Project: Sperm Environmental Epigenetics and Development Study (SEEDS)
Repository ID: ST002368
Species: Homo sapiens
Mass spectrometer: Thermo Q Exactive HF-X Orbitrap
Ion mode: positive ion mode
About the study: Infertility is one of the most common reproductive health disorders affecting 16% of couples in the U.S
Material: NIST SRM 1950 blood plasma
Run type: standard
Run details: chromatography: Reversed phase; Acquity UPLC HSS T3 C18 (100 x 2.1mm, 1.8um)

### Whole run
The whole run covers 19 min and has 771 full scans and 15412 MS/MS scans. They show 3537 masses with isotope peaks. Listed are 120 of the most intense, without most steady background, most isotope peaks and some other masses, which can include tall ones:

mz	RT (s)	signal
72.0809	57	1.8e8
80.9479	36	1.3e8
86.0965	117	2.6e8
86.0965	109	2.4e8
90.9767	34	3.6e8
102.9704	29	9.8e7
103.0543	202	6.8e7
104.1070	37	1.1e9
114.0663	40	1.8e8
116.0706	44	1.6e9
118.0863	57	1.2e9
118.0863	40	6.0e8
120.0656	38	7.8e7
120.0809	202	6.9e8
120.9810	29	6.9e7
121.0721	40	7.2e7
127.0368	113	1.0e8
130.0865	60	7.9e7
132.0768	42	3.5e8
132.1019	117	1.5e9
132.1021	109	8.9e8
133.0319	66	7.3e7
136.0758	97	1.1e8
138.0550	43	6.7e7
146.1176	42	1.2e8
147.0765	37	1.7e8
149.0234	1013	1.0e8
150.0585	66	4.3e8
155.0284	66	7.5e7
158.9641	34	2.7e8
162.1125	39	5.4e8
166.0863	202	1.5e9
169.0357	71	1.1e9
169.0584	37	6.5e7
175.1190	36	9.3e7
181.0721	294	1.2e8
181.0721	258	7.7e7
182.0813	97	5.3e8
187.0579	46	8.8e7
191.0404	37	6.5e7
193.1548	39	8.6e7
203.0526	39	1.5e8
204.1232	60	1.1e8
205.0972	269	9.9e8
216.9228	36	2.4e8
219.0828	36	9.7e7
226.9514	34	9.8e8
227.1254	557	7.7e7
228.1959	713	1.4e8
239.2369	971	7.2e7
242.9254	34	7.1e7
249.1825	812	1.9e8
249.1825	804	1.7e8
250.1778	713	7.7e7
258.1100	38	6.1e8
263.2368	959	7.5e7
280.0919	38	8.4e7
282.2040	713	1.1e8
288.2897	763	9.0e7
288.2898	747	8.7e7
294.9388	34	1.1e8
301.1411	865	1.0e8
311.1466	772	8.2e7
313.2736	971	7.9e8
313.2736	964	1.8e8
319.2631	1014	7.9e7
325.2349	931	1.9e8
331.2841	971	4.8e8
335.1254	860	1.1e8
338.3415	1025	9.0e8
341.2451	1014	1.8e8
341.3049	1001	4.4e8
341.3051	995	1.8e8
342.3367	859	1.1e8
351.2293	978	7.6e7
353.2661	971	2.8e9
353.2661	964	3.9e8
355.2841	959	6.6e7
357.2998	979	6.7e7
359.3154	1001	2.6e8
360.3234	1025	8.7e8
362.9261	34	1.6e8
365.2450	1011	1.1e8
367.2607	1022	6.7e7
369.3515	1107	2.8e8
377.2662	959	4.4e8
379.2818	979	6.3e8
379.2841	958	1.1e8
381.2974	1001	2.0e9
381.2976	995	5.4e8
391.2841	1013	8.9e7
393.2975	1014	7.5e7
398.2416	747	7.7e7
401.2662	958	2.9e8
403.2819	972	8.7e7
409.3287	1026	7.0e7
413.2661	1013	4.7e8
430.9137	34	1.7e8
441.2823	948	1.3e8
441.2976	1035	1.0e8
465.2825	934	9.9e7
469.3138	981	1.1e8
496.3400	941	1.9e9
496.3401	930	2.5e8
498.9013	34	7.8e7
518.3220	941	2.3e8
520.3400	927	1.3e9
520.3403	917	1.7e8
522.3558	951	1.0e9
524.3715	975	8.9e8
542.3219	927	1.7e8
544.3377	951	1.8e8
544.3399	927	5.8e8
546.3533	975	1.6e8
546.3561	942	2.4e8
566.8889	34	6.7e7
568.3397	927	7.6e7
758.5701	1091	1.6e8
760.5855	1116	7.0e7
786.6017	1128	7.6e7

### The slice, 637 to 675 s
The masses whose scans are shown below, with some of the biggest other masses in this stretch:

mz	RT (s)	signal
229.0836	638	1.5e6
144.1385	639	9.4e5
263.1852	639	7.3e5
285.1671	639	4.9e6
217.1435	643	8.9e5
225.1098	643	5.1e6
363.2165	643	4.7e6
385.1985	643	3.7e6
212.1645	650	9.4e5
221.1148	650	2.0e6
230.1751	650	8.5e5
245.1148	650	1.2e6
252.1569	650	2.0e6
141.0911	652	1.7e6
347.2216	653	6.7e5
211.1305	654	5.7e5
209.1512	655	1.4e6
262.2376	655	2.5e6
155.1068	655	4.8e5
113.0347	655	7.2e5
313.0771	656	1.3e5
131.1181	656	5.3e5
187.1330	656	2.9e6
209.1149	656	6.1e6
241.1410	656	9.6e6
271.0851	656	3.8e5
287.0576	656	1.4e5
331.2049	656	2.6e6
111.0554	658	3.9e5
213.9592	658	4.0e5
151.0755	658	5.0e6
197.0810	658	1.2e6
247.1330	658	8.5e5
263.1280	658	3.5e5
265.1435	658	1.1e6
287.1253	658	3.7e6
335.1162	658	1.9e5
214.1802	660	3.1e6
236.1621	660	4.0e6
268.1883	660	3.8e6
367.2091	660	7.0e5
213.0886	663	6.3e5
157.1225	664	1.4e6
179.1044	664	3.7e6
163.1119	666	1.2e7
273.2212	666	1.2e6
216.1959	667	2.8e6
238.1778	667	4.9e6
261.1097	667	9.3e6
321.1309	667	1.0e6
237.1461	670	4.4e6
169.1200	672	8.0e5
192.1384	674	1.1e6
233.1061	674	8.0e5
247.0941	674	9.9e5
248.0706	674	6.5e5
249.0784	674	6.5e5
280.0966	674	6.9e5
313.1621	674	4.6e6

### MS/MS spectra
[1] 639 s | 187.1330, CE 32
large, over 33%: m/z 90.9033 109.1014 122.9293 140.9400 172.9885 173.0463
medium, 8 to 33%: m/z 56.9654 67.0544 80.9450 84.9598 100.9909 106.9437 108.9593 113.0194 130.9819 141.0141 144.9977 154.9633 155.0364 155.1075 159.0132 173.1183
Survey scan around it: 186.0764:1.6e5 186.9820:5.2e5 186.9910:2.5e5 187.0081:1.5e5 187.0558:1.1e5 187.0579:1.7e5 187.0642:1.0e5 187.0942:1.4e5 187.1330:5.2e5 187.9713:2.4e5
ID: Best ion formula, uncertain: C10H19O3+. Some main peaks are unassigned, so the spectrum may be mixed. The spectrum may be mixed.

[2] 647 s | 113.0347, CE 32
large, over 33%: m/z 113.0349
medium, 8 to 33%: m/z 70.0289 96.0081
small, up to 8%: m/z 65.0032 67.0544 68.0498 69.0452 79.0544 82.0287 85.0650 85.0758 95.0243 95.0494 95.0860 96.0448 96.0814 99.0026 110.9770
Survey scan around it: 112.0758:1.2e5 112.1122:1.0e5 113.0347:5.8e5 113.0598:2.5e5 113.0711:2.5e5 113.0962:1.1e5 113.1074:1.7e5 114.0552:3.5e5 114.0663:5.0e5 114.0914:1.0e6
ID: [M+H]+ of C4H4N2O2; best candidate, uncertain: Uracil, O=c1cc[nH]c(=O)[nH]1. The spectrum may be mixed.
Assigned peaks: 69.0452: C3H5N2+ (loss of CO2); 70.0289: C3H4NO+ (loss of HNCO); 95.0243: C4H3N2O+ (loss of H2O); 96.0081: C4H2NO2+ (loss of NH3); 113.0349: C4H5N2O2+ (precursor)
Structure candidates for C4H4N2O2 [M+H]+, most likely first: Uracil, O=c1cc[nH]c(=O)[nH]1 64%; something else 36%

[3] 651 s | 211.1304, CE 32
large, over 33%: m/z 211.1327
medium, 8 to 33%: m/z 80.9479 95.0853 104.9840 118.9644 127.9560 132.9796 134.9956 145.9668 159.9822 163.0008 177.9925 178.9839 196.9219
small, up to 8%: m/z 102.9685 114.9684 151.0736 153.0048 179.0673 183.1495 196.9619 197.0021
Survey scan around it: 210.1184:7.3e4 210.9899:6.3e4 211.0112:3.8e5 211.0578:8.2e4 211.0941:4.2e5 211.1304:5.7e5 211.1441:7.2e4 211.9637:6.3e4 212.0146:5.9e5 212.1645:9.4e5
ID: Formula: undetermined. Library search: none. The spectrum may be mixed.

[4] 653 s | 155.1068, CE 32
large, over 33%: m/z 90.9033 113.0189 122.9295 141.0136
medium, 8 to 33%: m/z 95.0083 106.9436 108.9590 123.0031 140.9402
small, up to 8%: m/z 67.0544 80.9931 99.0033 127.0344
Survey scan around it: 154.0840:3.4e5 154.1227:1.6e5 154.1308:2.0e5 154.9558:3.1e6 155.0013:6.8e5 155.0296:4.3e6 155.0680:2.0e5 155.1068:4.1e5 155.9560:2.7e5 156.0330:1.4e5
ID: Ion formula C9H15O2+; adduct and structure open. Possibly formed in the source. Some main peaks are unassigned, so the spectrum may be mixed. The spectrum may be mixed.

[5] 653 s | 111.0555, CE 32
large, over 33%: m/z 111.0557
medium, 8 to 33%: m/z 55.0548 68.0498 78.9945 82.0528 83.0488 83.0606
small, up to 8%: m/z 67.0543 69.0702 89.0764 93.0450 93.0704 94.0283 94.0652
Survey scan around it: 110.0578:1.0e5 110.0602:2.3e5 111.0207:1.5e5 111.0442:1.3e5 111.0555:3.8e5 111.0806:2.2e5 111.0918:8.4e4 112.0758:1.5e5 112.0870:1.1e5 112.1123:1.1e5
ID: C5H7N2O+; most likely C5H6N2O as [M+H]+. No structure assigned. The spectrum may be mixed.
Assigned peaks: 55.0548: C4H7+ (loss of CN2O); 68.0498: C4H6N+ (loss of HNCO); 83.0606: C4H7N2+ (loss of CO); 93.0450: C5H5N2+ (loss of H2O); 94.0283: C5H4NO+ (loss of NH3); 111.0557: C5H7N2O+ (precursor)
Structure candidates for C5H6N2O [M+H]+, most likely first: Imidazole-4-acetaldehyde, O=CCc1c[nH]cn1 44%; something else 56%

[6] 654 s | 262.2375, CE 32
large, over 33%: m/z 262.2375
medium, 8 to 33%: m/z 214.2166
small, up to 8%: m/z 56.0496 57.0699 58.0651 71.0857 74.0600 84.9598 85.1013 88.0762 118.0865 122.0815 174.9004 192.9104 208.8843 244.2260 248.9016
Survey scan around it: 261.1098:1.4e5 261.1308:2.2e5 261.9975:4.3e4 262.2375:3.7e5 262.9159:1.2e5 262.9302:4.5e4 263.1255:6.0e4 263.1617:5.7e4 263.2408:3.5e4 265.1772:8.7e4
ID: Tentatively N,N-bis(2-hydroxyethyl)decan-1-amine oxide, CCCCCCCCCC[N+]([O-])(CCO)CCO or a related isomer (C14H31NO3, [M+H]+).
Assigned peaks: 56.0496: C3H6N+; 58.0651: C3H8N+; 74.0600: C3H8NO+; 88.0762: C4H10NO+; 118.0865: C5H12NO2+; 122.0815: C4H12NO3+; 214.2166: C13H28NO+ (loss of CH4O2); 262.2375: C14H32NO3+ (precursor)

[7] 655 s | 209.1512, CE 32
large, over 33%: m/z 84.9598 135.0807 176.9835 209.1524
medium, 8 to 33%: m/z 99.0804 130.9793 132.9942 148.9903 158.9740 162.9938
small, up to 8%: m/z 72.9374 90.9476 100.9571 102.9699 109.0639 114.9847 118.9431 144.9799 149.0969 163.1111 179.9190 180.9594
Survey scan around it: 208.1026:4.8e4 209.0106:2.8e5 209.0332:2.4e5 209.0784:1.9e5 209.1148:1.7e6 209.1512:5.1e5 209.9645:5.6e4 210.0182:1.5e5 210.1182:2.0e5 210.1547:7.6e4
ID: Low-mass fragments fit 135.0807 C9H11O+, 99.0804 C6H11O+. Formula: undetermined. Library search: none. The spectrum may be mixed.

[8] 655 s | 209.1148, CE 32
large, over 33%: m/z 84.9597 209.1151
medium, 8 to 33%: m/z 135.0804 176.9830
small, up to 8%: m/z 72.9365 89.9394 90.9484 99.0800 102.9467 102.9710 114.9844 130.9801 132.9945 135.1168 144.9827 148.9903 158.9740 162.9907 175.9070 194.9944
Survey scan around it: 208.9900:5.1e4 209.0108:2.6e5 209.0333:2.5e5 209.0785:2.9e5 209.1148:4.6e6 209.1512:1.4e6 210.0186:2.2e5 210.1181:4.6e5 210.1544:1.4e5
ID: Ion formula C10H18NaO3+; adduct and structure open. This ion alone may not settle the call.

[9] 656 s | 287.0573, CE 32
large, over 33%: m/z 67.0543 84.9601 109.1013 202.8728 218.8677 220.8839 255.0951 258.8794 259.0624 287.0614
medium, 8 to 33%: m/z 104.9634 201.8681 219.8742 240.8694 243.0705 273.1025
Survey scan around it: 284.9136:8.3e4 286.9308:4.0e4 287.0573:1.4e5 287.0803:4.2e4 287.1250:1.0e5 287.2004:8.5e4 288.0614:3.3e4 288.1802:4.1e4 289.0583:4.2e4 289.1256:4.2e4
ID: Likely inorganic or metal-containing ion. The spectrum may be mixed.

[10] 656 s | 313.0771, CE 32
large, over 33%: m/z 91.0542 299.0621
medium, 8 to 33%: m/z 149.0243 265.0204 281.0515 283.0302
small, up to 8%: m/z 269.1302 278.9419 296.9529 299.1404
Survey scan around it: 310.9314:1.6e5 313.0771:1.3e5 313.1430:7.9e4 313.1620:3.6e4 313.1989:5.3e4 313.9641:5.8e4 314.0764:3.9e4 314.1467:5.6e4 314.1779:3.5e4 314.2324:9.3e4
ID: Low-mass fragments fit 91.0542 C7H7+. Formula: undetermined. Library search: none. The spectrum may be mixed.

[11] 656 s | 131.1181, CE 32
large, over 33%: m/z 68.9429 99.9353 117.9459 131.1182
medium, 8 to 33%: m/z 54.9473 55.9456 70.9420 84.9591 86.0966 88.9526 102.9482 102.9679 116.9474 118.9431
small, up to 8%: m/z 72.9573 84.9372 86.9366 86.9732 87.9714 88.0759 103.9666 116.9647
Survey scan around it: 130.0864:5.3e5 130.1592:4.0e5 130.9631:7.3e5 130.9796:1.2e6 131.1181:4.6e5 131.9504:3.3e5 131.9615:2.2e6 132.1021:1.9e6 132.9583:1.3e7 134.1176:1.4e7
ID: Likely inorganic or metal-containing ion. The spectrum may be mixed.

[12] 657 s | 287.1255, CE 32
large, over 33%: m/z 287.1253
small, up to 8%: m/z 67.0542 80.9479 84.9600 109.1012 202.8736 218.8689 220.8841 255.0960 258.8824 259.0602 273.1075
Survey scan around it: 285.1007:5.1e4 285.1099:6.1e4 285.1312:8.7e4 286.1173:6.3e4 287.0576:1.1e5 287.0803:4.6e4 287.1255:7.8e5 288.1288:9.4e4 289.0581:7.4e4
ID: Ion formula C15H20NaO4+; adduct and structure open. This ion alone may not settle the call.

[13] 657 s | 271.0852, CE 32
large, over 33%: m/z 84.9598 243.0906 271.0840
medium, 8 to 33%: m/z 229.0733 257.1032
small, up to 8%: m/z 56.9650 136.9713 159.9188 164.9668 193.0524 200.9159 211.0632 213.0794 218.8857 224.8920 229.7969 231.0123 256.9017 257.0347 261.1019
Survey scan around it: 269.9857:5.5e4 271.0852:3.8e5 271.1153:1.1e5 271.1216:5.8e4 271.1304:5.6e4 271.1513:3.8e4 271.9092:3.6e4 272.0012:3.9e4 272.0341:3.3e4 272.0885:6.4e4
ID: Reads as calcium adduct ion (CaC11H19O5+).

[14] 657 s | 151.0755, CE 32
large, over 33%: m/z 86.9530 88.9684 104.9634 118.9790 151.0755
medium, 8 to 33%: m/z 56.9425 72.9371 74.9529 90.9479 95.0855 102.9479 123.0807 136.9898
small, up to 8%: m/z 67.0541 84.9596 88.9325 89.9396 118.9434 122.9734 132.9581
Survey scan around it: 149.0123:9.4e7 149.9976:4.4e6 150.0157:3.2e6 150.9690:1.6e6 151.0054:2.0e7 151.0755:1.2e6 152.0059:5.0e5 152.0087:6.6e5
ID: Best ion formula, uncertain: C9H11O2+. Possibly formed in the source. Some main peaks are unassigned, so the spectrum may be mixed. The spectrum may be mixed.

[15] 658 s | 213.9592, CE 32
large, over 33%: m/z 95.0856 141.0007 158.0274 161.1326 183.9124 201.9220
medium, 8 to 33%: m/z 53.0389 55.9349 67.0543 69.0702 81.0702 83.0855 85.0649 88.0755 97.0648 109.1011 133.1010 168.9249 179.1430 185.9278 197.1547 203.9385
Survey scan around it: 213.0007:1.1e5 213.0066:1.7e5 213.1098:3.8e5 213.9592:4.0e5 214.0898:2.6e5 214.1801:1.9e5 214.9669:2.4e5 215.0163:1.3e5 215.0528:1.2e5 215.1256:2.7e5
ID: Formula: undetermined. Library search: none. The spectrum may be mixed.

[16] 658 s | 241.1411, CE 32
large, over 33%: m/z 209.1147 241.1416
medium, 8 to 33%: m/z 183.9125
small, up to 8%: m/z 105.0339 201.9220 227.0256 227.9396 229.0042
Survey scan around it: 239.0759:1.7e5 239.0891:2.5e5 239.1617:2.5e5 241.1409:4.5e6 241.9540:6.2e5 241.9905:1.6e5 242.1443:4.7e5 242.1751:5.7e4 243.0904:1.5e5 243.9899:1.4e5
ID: Best ion formula, uncertain: C11H22NaO4+. This scan alone may not settle the call.
Assigned peaks: 209.1147: C10H18NaO3+ (loss of CH4O); 241.1416: C11H22NaO4+ (precursor)

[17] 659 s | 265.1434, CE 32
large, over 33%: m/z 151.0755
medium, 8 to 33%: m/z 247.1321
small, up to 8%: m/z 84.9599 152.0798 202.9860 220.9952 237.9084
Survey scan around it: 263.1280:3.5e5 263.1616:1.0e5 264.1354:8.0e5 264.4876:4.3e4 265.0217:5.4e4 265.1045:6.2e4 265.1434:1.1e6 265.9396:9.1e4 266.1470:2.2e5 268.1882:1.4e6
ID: C15H20O4, seen as [M+H]+. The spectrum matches Gamma-CEHC, Cc1c(O)cc2c(c1C)OC(C)(CCC(=O)O)CC2 (MSI level 2). Belongs to Benzopyrans.
Assigned peaks: 151.0755: C9H11O2+

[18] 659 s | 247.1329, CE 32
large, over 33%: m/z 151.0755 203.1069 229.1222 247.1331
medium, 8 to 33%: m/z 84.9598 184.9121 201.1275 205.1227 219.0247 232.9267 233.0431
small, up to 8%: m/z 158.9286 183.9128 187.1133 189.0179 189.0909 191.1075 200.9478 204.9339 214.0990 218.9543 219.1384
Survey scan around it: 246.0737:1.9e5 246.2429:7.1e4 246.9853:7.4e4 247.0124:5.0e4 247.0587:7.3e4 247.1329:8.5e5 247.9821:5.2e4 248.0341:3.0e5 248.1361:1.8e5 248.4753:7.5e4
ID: Elutes with scan 17, and the two masses fit one molecule, C15H20O4, as [M+H]+ there and [M+H-H2O]+ here. That would make the ion C15H19O3+.
Assigned peaks: 151.0755: C9H11O2+ (loss of C6H8O); 189.0909: C12H13O2+ (loss of C3H6O); 191.1075: C12H15O2+ (loss of C3H4O); 201.1275: C14H17O+ (loss of CH2O2); 203.1069: C13H15O2+ (loss of C2H4O); 205.1227: C13H17O2+ (loss of C2H2O); 219.1384: C14H19O2+ (loss of CO); 229.1222: C15H17O2+ (loss of H2O); 247.1331: C15H19O3+ (precursor)

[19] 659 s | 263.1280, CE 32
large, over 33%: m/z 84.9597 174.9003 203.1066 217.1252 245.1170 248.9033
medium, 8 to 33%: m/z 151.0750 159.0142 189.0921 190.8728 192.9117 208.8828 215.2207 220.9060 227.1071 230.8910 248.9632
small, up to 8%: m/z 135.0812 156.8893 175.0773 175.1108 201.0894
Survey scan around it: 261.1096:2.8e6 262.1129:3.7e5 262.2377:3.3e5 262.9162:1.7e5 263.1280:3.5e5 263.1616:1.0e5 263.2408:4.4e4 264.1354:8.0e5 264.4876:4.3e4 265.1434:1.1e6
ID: Mass differences fit H2O to 245.1170, C2H4O2 to 203.1066. Formula: undetermined. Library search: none. The spectrum may be mixed.

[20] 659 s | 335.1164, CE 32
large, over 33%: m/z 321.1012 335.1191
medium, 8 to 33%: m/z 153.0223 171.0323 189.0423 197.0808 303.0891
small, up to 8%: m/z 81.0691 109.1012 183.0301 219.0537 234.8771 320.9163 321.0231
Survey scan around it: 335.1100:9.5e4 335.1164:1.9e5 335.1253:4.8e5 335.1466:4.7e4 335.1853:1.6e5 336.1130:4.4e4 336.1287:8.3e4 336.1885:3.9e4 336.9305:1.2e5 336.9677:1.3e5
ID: Tentative formulas, best first: C14H23O7S+ 0.29. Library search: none. The spectrum may be mixed.

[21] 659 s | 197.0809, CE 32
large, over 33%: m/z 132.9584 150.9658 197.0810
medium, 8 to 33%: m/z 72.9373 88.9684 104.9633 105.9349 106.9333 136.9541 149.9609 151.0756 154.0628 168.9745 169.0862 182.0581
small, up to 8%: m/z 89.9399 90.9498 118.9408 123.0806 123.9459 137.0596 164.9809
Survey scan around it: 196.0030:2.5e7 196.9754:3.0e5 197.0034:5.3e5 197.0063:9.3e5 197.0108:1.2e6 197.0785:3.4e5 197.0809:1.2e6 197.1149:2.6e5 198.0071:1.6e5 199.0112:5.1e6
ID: C10H13O4+; most likely C10H12O4 as [M+H]+. No structure assigned. The spectrum may be mixed.

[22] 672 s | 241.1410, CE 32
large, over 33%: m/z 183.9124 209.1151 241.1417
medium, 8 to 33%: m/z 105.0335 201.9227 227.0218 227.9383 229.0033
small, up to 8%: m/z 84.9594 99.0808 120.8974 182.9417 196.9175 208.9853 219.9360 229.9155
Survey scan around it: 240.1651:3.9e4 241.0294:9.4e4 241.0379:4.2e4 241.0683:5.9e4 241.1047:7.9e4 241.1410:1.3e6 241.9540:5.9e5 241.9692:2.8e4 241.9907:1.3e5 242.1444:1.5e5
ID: Mass differences fit CH4O to 209.1151. Low-mass fragments fit 99.0808 C6H11O+. Formula: undetermined. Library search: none.

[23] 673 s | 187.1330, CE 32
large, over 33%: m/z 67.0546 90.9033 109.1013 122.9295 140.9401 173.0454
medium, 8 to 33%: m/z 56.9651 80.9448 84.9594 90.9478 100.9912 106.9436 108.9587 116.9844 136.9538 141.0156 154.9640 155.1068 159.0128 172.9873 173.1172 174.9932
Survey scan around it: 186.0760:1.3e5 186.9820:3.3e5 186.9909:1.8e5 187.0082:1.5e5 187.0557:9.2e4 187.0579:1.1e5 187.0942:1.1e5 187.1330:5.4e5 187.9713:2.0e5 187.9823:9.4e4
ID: Best ion formula, uncertain: C10H19O3+. Some main peaks are unassigned, so the spectrum may be mixed. The spectrum may be mixed.

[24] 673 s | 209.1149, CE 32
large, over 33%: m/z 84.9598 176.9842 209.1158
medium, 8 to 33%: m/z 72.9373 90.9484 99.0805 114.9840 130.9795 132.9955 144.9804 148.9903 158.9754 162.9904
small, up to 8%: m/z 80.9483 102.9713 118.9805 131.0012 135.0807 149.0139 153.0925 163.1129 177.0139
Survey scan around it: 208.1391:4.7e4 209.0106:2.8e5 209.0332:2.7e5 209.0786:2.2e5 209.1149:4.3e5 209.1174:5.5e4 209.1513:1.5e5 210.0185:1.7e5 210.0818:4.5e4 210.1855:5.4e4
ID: This mass peaks at the same time as that of scan 16, which has this ion among its fragments, so it may be a piece broken off in the ion source. Without that clue: Ion formula C10H18NaO3+; adduct and structure open. This ion alone may not settle the call. Some main peaks are unassigned, so the spectrum may be mixed. The spectrum may be mixed.

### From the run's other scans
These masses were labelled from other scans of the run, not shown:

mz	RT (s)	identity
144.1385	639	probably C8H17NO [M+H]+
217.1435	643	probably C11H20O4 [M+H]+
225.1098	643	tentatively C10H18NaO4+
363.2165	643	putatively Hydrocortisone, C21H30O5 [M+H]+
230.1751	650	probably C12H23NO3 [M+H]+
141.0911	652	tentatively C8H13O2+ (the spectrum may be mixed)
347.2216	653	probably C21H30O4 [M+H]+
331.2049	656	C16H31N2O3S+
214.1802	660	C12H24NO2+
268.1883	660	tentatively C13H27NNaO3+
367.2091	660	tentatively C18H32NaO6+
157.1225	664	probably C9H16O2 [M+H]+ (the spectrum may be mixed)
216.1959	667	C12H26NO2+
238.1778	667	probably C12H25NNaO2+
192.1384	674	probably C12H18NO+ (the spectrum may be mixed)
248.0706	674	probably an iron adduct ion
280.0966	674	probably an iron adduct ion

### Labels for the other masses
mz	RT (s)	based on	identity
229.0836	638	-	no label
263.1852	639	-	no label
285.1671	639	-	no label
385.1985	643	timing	probably [M+Na]+ of the molecule that gives 363.2165 (putatively Hydrocortisone)
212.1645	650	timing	probably [M+H-H2O]+ of the molecule that gives 230.1751 (C12H23NO3)
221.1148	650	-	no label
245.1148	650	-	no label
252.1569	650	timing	probably [M+Na]+ of the molecule that gives 230.1751 (C12H23NO3)
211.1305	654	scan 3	no label
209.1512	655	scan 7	no label
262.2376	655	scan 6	tentatively N,N-bis(2-hydroxyethyl)decan-1-amine oxide or an isomer, C14H31NO3 [M+H]+, usually a lab contaminant
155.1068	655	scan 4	probably C9H15O2+ (the spectrum may be mixed)
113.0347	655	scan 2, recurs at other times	tentatively Uracil, C4H4N2O2 [M+H]+ (the spectrum may be mixed) (perhaps background, or a peak's tail)
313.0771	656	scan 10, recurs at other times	no label (perhaps background, or a peak's tail)
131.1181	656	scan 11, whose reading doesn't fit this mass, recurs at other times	no label (perhaps background, or a peak's tail)
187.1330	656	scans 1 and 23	tentatively C10H19O3+ (the spectrum may be mixed)
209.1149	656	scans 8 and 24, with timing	C10H18NaO3+, probably an in-source fragment of the molecule that gives 241.1410 (tentatively C11H22NaO4+)
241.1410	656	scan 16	tentatively C11H22NaO4+
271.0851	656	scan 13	probably a calcium adduct ion
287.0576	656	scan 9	probably an inorganic or metal-containing ion
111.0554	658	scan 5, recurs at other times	probably C5H6N2O [M+H]+ (the spectrum may be mixed) (perhaps background, or a peak's tail)
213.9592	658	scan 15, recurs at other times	no label (perhaps background, or a peak's tail)
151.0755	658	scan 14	tentatively C9H11O2+ (the spectrum may be mixed)
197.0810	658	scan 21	probably C10H12O4 [M+H]+ (the spectrum may be mixed)
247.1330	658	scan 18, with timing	probably [M+H-H2O]+ of the molecule that gives 265.1435 (putatively Gamma-CEHC)
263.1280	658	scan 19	no label
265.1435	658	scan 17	putatively Gamma-CEHC, C15H20O4 [M+H]+
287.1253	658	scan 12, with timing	probably [M+Na]+ of the molecule that gives 265.1435 (putatively Gamma-CEHC)
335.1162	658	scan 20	no label
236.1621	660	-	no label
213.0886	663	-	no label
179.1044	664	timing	probably [M+Na]+ of the molecule that gives 157.1225 (C9H16O2)
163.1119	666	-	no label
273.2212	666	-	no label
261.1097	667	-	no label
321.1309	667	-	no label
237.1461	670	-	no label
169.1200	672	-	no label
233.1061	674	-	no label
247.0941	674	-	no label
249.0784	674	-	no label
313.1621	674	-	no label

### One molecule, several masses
- At 643 s, 2 masses probably come from one molecule, putatively Hydrocortisone (C21H30O5): 363.2165 [M+H]+ and 385.1985 [M+Na]+.
- At 650 s, 3 masses probably come from one molecule, C12H23NO3: 230.1751 [M+H]+, 252.1569 [M+Na]+ and 212.1645 [M+H-H2O]+.
- At 658 s, 3 masses probably come from one molecule, putatively Gamma-CEHC (C15H20O4): 265.1435 [M+H]+, 287.1253 [M+Na]+ and 247.1330 [M+H-H2O]+.
- At 664 s, 2 masses probably come from one molecule, C9H16O2: 157.1225 [M+H]+ and 179.1044 [M+Na]+.